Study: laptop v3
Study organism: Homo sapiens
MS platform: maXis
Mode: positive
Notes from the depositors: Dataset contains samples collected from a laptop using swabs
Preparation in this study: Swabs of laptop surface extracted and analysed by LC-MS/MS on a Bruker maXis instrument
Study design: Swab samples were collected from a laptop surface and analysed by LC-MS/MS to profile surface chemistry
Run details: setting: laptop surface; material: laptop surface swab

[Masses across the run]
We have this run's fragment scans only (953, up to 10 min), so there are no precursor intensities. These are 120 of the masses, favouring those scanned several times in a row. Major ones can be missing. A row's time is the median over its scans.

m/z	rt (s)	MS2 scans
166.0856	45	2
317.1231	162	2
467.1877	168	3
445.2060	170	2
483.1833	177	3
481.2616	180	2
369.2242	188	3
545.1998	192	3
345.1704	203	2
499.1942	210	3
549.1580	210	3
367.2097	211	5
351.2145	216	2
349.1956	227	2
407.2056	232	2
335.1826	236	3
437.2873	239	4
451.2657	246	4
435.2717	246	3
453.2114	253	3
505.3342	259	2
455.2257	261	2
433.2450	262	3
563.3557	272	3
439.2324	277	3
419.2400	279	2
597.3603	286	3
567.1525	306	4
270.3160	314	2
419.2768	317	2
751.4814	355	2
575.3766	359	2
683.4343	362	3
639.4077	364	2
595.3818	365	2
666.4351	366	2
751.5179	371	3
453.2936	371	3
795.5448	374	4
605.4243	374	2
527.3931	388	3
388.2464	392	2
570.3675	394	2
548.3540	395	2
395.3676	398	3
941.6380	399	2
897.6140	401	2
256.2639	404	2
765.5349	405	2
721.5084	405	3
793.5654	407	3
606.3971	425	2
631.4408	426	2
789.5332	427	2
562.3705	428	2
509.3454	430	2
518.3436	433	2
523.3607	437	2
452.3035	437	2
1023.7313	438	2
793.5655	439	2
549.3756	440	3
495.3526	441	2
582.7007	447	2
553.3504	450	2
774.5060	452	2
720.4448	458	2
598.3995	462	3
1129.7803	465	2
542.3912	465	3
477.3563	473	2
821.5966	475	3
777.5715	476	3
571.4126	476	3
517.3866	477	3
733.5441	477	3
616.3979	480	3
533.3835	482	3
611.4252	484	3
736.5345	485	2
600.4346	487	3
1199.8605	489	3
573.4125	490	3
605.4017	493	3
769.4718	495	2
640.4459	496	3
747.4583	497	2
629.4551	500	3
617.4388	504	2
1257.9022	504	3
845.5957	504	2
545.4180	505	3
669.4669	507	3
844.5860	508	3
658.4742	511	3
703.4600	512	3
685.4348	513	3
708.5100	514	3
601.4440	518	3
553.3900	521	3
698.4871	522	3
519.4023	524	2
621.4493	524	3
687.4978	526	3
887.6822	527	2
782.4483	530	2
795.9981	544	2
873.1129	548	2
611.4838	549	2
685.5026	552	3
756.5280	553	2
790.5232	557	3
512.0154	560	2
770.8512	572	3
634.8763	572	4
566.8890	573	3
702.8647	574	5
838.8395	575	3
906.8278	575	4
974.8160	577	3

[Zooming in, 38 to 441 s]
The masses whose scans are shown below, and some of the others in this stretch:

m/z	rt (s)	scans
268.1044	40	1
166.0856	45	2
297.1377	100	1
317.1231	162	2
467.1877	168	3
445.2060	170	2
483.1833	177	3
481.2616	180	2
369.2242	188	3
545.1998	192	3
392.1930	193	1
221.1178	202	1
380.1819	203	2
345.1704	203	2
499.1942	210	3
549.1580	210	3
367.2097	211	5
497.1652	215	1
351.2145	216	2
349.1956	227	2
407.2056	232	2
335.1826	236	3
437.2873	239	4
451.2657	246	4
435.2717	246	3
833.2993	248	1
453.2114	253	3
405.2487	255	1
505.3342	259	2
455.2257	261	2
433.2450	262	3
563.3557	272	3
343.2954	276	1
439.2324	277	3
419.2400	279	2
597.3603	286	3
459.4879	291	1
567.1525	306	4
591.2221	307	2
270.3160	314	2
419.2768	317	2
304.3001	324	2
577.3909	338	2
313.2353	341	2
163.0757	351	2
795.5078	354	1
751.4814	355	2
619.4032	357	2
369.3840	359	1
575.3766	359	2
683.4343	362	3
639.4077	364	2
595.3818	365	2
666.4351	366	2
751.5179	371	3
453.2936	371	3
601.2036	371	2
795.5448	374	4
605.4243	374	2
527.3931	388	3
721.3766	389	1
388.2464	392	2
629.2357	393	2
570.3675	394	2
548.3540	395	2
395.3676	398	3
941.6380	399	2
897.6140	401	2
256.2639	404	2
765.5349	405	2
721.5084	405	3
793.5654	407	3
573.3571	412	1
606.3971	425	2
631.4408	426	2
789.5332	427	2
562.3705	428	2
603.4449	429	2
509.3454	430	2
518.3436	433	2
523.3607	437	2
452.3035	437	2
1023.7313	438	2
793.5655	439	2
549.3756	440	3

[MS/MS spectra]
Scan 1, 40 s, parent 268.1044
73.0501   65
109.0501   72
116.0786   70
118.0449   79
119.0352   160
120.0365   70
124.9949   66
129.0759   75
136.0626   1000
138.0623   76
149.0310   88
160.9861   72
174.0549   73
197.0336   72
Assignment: C10H14N5O4+; most likely C10H13N5O4 as [M+H]+. No structure assigned. Class: Purine nucleosides.
Peaks: m/z 119.0352 C5H3N4+; m/z 136.0626 C5H6N5+
Structure candidates for C10H13N5O4 [M+H]+, most likely first: Adenosine, Nc1ncnc2c1ncn2C1OC(CO)C(O)C1O, p=0.12; 2-(hydroxymethyl)-5-(2-imino-1H-purin-9-yl)oxolane-3,4-diol, N=c1nc2c(c[nH]1)ncn2C1OC(CO)C(O)C1O, p=0.07; something else, p=0.81

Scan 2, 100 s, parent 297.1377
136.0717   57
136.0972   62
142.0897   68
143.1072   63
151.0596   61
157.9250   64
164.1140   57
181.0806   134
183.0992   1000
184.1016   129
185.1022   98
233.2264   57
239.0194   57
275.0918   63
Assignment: Low-mass fragments fit 143.1072 C8H15O2+. Formula: undetermined. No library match.

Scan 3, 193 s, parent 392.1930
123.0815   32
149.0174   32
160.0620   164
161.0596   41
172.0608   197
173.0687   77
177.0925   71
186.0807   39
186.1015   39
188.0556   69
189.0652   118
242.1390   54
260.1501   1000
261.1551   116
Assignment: C18H26N5O5+; most likely C18H25N5O5 as [M+H]+. No structure assigned. Class: Purine nucleosides.
Peaks: m/z 160.0620 C7H6N5+; m/z 161.0596 C10H9O2+; m/z 189.0652 C10H9N2O2+; m/z 260.1501 C13H18N5O+
Structure candidates for C18H25N5O5 [M+H]+, most likely first: CCCCCC(O)c1cnc2c3ncn(C4OC(CO)C(O)C4O)c3ncn12 (in silico), p=0.19; CCCCCC(O)C#Cc1nc(N)c2ncn(C3OC(CO)C(O)C3O)c2n1, p=0.12; something else, p=0.69

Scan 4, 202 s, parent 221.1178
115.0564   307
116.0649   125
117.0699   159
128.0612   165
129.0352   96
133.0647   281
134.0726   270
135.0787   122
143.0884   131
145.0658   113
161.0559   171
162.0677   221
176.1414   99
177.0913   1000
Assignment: Composition C13H17O3+; not identified further.
Peaks: m/z 117.0699 C9H9+; m/z 128.0612 C10H8+•; m/z 133.0647 C9H9O+ (loss of C4H8O2); m/z 134.0726 C9H10O+•; m/z 145.0658 C10H9O+ (loss of C3H8O2); m/z 162.0677 C10H10O2+•; m/z 177.0913 C11H13O2+ (loss of C2H4O)

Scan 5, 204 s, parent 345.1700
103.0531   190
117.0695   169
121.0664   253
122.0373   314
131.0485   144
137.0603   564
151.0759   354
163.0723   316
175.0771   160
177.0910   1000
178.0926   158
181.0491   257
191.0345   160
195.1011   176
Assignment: Composition C20H25O5+; not identified further.
Peaks: m/z 117.0695 C9H9+; m/z 131.0485 C9H7O+; m/z 137.0603 C8H9O2+; m/z 151.0759 C9H11O2+; m/z 177.0910 C11H13O2+; m/z 181.0491 C9H9O4+; m/z 191.0345 C10H7O4+; m/z 195.1011 C11H15O3+

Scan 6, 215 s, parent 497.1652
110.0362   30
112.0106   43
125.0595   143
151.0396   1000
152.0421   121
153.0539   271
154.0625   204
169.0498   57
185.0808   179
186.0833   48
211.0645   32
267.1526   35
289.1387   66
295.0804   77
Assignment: C23H29O12+; most likely C23H28O12 as [M+H]+. No structure assigned. Class: Tannins.
Peaks: m/z 125.0595 C7H9O2+; m/z 151.0396 C8H7O3+; m/z 153.0539 C8H9O3+; m/z 154.0625 C8H10O3+•; m/z 169.0498 C8H9O4+; m/z 185.0808 C9H13O4+; m/z 295.0804 C14H15O7+
Structure candidates for C23H28O12 [M+H]+, most likely first: COc1cc(C(=O)OCC2OC(Oc3cc(OC)c(OC)c(OC)c3)C(O)C(O)C2O)ccc1O, p=0.52; something else, p=0.48

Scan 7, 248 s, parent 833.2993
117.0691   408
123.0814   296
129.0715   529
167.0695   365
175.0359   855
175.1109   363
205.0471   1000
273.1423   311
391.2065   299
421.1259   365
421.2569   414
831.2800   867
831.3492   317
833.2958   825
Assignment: Low-mass fragments fit 123.0814 C8H11O+, 117.0691 C9H9+. Formula: undetermined. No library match.

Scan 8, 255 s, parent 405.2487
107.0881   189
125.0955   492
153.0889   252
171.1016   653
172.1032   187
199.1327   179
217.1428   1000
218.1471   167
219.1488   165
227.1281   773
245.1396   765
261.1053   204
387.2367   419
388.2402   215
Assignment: C20H37O8+; most likely C20H36O8 as [M+H]+. No structure assigned.
Peaks: m/z 125.0955 C8H13O+; m/z 171.1016 C9H15O3+; m/z 199.1327 C11H19O3+; m/z 217.1428 C11H21O4+; m/z 227.1281 C12H19O4+; m/z 245.1396 C12H21O5+; m/z 387.2367 C20H35O7+ (loss of H2O)

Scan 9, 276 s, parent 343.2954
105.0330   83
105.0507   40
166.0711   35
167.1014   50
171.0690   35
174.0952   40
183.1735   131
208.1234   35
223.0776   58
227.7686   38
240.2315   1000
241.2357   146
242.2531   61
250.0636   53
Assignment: Composition C19H39N2O3+; not identified further. Class: Carboxylic acids and derivatives.
Peaks: m/z 105.0330 C7H5O+; m/z 183.1735 C12H23O+; m/z 240.2315 C15H30NO+

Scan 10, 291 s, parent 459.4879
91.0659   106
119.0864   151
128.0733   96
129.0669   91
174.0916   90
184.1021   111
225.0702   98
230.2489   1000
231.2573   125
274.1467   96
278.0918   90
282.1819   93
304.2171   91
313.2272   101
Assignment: The ion at 230.2489 would be the monomer if this is a proton-bound dimer. Low-mass fragments fit 119.0864 C9H11+. Formula: undetermined. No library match.

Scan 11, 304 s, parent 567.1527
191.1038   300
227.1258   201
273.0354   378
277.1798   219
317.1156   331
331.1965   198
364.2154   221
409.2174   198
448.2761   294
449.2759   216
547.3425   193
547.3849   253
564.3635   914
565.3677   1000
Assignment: Formula: undetermined. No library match.

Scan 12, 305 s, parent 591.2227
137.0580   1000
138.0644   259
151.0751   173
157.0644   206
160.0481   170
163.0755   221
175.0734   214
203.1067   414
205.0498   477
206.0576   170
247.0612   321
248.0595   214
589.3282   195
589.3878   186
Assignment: Ion formula probably C31H36NaO10+. This scan alone may not settle the call.
Peaks: m/z 137.0580 C6H10NaO2+; m/z 151.0751 C9H11O2+; m/z 157.0644 C11H9O+; m/z 163.0755 C10H11O2+; m/z 175.0734 C9H12NaO2+; m/z 203.1067 C13H15O2+; m/z 205.0498 C11H9O4+; m/z 206.0576 C11H10O4+•; m/z 247.0612 C13H11O5+

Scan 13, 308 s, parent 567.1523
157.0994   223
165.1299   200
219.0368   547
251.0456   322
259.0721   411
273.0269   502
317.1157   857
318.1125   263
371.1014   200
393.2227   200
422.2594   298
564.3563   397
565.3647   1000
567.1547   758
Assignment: Formula: undetermined. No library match.

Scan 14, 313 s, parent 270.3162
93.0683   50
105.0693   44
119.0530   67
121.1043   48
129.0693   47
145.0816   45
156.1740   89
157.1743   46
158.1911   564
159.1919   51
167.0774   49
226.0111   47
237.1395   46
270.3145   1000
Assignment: Ion formula probably C18H40N+. Class: Organonitrogen compounds.
Peaks: m/z 156.1740 C10H22N+; m/z 158.1911 C10H24N+; m/z 270.3145 precursor

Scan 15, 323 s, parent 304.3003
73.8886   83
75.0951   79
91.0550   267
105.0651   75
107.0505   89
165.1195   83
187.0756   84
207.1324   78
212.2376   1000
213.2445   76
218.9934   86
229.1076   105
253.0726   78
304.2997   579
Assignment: [M]+ of C21H38N; a weak lead is Benzododecinium, CCCCCCCCCCCC[N+](C)(C)Cc1ccccc1 or something close to it. Class: Benzene and substituted derivatives.
Peaks: m/z 91.0550 C7H7+; m/z 212.2376 C14H30N+ (loss of C7H8); m/z 304.2997 precursor

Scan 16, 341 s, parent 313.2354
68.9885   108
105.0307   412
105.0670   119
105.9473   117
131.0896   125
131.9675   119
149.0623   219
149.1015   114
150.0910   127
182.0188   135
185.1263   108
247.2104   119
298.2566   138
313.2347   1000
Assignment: Formula: undetermined. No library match.

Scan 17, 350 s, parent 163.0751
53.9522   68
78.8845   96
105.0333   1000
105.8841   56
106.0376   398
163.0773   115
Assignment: C10H11O2+; most likely C10H10O2 as [M+H]+. No structure assigned.
Peaks: m/z 105.0333 C7H5O+ (loss of C3H6O)

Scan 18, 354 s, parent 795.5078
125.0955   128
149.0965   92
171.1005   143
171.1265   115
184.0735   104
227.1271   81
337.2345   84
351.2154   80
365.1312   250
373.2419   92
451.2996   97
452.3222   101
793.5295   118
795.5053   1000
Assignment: Low-mass fragments fit 149.0965 C10H13O+. Formula: undetermined. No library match.

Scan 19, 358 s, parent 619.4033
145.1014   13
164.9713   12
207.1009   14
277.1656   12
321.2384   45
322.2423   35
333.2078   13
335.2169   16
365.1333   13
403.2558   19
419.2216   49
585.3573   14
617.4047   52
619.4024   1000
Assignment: Low-mass fragments fit 145.1014 C11H13+. Formula: undetermined. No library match.

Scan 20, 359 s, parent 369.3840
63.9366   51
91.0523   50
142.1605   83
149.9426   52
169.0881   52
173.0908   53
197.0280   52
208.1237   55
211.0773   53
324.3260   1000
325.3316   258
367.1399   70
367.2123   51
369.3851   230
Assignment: C23H49N2O+; most likely C23H48N2O as [M+H]+. No structure assigned.
Peaks: m/z 324.3260 C21H42NO+ (loss of C2H7N); m/z 369.3851 precursor
Structure candidates for C23H48N2O [M+H]+, most likely first: Stearamidopropyl dimethylamine, CCCCCCCCCCCCCCCCCC(=O)NCCCN(C)C, p=0.47; N-[3-(dimethylamino)propyl]-16-methylheptadecanamide, CC(C)CCCCCCCCCCCCCCC(=O)NCCCN(C)C, p=0.09; something else, p=0.44

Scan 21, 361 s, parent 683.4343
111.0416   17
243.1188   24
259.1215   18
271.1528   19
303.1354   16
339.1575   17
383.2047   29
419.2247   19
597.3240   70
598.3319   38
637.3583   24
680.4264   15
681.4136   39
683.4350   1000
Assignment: Ion formula probably C37H63O11+. This scan alone may not settle the call.

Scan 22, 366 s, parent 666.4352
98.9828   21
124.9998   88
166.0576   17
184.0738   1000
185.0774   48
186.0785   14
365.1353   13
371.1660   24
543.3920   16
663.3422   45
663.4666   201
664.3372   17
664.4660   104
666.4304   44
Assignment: A weak lead: PC 25:1;O2, C33H64NO10P, [M+H]+. Another ion of the same compound would help confirm this.
Peaks: m/z 124.9998 C2H6O4P+; m/z 184.0738 C5H15NO4P+; m/z 666.4304 precursor

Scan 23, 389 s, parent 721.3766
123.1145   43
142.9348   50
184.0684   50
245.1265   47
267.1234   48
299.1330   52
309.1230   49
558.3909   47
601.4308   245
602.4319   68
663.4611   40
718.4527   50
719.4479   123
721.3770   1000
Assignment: Formula: undetermined. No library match.

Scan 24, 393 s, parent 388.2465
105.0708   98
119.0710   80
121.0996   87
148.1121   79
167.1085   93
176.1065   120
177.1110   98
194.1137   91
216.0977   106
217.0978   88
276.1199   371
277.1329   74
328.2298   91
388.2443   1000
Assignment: Low-mass fragments fit 148.1121 C10H14N+, 119.0710 C5H11O3+, 105.0708 C8H9+. Formula: undetermined. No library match.

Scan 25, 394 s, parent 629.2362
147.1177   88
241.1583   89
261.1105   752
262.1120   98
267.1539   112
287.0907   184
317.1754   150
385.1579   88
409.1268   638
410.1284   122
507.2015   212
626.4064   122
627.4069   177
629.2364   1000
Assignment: Low-mass fragments fit 147.1177 C11H15+. Formula: undetermined. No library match.

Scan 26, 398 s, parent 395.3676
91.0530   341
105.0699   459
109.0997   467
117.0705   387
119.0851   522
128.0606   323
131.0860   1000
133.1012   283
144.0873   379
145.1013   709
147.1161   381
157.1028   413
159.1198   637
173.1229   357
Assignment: Composition C29H47+; not identified further. This scan alone may not settle the call.

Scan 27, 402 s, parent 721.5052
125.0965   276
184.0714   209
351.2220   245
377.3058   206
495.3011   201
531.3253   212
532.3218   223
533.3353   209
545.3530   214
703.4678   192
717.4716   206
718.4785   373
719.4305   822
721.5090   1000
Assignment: Low-mass fragments fit 125.0965 C8H13O+. Formula: undetermined. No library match.

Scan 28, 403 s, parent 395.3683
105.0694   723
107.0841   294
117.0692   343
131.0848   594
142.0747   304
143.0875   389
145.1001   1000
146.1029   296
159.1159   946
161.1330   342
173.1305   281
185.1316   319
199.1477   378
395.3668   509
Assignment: C29H47+; most likely C29H50O2 as [M+H-2H2O]+. No structure assigned. Class: Steroids and steroid derivatives.
Peaks: m/z 105.0694 C8H9+; m/z 117.0692 C9H9+; m/z 131.0848 C10H11+; m/z 145.1001 C11H13+; m/z 159.1159 C12H15+; m/z 161.1330 C12H17+; m/z 185.1316 C14H17+; m/z 199.1477 C15H19+; m/z 395.3668 precursor

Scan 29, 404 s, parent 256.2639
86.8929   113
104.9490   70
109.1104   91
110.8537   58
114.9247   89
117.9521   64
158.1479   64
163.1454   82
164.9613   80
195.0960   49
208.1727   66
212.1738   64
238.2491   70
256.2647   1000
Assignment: Ion formula probably C16H34NO+. This scan alone may not settle the call.

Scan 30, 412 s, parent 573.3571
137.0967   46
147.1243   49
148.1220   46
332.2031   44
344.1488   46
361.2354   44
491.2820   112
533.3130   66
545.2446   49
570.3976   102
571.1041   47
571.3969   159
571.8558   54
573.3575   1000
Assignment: Low-mass fragments fit 147.1243 C5H15N4O+, 137.0967 C9H13O+. Formula: undetermined. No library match.

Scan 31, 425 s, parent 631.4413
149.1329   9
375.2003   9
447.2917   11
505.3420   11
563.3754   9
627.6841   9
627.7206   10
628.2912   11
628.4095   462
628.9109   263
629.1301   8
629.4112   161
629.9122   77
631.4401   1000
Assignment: Ion formula probably C32H64NaO10+.

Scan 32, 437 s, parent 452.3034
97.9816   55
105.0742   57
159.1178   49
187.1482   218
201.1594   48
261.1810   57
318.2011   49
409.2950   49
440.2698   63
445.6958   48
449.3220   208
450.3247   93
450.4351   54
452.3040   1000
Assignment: Low-mass fragments fit 159.1178 C12H15+. Formula: undetermined. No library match.

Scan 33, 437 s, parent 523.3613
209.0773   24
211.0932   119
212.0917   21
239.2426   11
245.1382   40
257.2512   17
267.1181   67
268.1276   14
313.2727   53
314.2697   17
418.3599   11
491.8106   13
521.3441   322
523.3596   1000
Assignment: Composition C28H52NaO7+; not identified further.

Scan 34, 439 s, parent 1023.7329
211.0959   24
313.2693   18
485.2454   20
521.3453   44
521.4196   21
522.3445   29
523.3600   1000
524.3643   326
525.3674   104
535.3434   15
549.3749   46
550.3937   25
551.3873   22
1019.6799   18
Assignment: Ion formula probably C56H104NaO14+. Much of the strong signal is not assigned to this ion.

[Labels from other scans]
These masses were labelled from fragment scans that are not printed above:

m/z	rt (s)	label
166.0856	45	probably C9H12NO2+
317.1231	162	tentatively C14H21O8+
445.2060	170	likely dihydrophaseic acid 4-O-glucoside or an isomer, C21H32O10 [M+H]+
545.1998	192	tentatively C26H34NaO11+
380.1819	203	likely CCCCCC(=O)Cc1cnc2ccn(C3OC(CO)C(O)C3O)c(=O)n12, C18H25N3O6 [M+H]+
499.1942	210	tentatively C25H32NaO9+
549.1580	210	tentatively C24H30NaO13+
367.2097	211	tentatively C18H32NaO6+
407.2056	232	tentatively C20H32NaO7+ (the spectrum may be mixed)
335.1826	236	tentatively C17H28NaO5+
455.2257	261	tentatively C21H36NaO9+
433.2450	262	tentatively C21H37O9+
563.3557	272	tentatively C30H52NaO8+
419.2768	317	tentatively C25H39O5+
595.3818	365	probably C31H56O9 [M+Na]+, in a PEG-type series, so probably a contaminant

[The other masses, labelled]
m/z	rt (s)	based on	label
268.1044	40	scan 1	probably C10H13N5O4 [M+H]+
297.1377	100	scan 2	unassigned
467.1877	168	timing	probably [M+Na]+ of the molecule that gives 445.2060 (likely dihydrophaseic acid 4-O-glucoside or an isomer)
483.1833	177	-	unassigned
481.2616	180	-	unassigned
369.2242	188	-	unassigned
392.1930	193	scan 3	probably C18H25N5O5 [M+H]+
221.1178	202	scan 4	C13H17O3+
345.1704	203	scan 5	C20H25O5+
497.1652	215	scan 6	probably C23H28O12 [M+H]+
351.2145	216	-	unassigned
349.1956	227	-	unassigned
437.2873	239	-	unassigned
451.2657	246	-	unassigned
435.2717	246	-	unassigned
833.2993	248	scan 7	unassigned
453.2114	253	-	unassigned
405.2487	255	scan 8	probably C20H36O8 [M+H]+
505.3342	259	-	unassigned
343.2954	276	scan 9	C19H39N2O3+
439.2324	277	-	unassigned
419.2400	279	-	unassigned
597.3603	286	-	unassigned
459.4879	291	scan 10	unassigned
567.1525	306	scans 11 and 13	unassigned
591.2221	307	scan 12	tentatively C31H36NaO10+
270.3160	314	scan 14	tentatively C18H40N+
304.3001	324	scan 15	tentatively Benzododecinium or an isomer, C21H38N [M]+, usually a lab contaminant
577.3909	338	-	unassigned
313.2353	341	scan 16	unassigned
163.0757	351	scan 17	probably C10H10O2 [M+H]+
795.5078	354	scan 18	unassigned
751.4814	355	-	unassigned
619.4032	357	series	probably a PEG-type polymer or detergent, in a series 44.026 Da apart in neutral mass
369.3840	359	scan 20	probably C23H48N2O [M+H]+
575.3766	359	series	probably a PEG-type polymer or detergent, in a series 44.026 Da apart in neutral mass
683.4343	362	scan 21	tentatively C37H63O11+, in a PEG-type series, so probably a contaminant
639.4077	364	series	probably a PEG-type polymer or detergent, in a series 44.026 Da apart in neutral mass
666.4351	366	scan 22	tentatively PC 25:1;O2, C33H64NO10P [M+H]+
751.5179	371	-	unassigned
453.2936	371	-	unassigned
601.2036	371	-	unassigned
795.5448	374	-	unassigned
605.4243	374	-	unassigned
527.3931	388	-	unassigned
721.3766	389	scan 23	unassigned
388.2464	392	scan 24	unassigned
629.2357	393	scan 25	unassigned
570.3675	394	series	probably a PEG-type polymer or detergent, in a series 44.026 Da apart in neutral mass
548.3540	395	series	probably a PEG-type polymer or detergent, in a series 44.026 Da apart in neutral mass
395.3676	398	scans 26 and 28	probably C29H50O2 [M+H-2H2O]+
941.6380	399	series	probably a PEG-type polymer or detergent, in a series 44.026 Da apart in neutral mass
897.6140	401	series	probably a PEG-type polymer or detergent, in a series 44.026 Da apart in neutral mass
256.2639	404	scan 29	tentatively C16H34NO+
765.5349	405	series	probably a PEG-type polymer or detergent, in a series 44.026 Da apart in neutral mass
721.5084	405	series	probably a PEG-type polymer or detergent, in a series 44.026 Da apart in neutral mass
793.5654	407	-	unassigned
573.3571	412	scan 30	unassigned
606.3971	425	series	probably a PEG-type polymer or detergent, in a series 44.026 Da apart in neutral mass
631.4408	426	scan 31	tentatively C32H64NaO10+
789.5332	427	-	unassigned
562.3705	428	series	probably a PEG-type polymer or detergent, in a series 44.026 Da apart in neutral mass
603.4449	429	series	probably a PEG-type polymer or detergent, in a series 44.026 Da apart in neutral mass
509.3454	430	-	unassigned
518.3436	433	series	probably a PEG-type polymer or detergent, in a series 44.026 Da apart in neutral mass
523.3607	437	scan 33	probably C28H52NaO7+
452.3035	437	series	probably a PEG-type polymer or detergent, in a series 44.026 Da apart in neutral mass
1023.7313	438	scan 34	tentatively C56H104NaO14+ (the spectrum may be mixed)
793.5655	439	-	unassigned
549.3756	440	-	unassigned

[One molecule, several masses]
- At 170 s, 2 masses probably come from one molecule, likely dihydrophaseic acid 4-O-glucoside or an isomer (C21H32O10): 445.2060 [M+H]+ and 467.1877 [M+Na]+.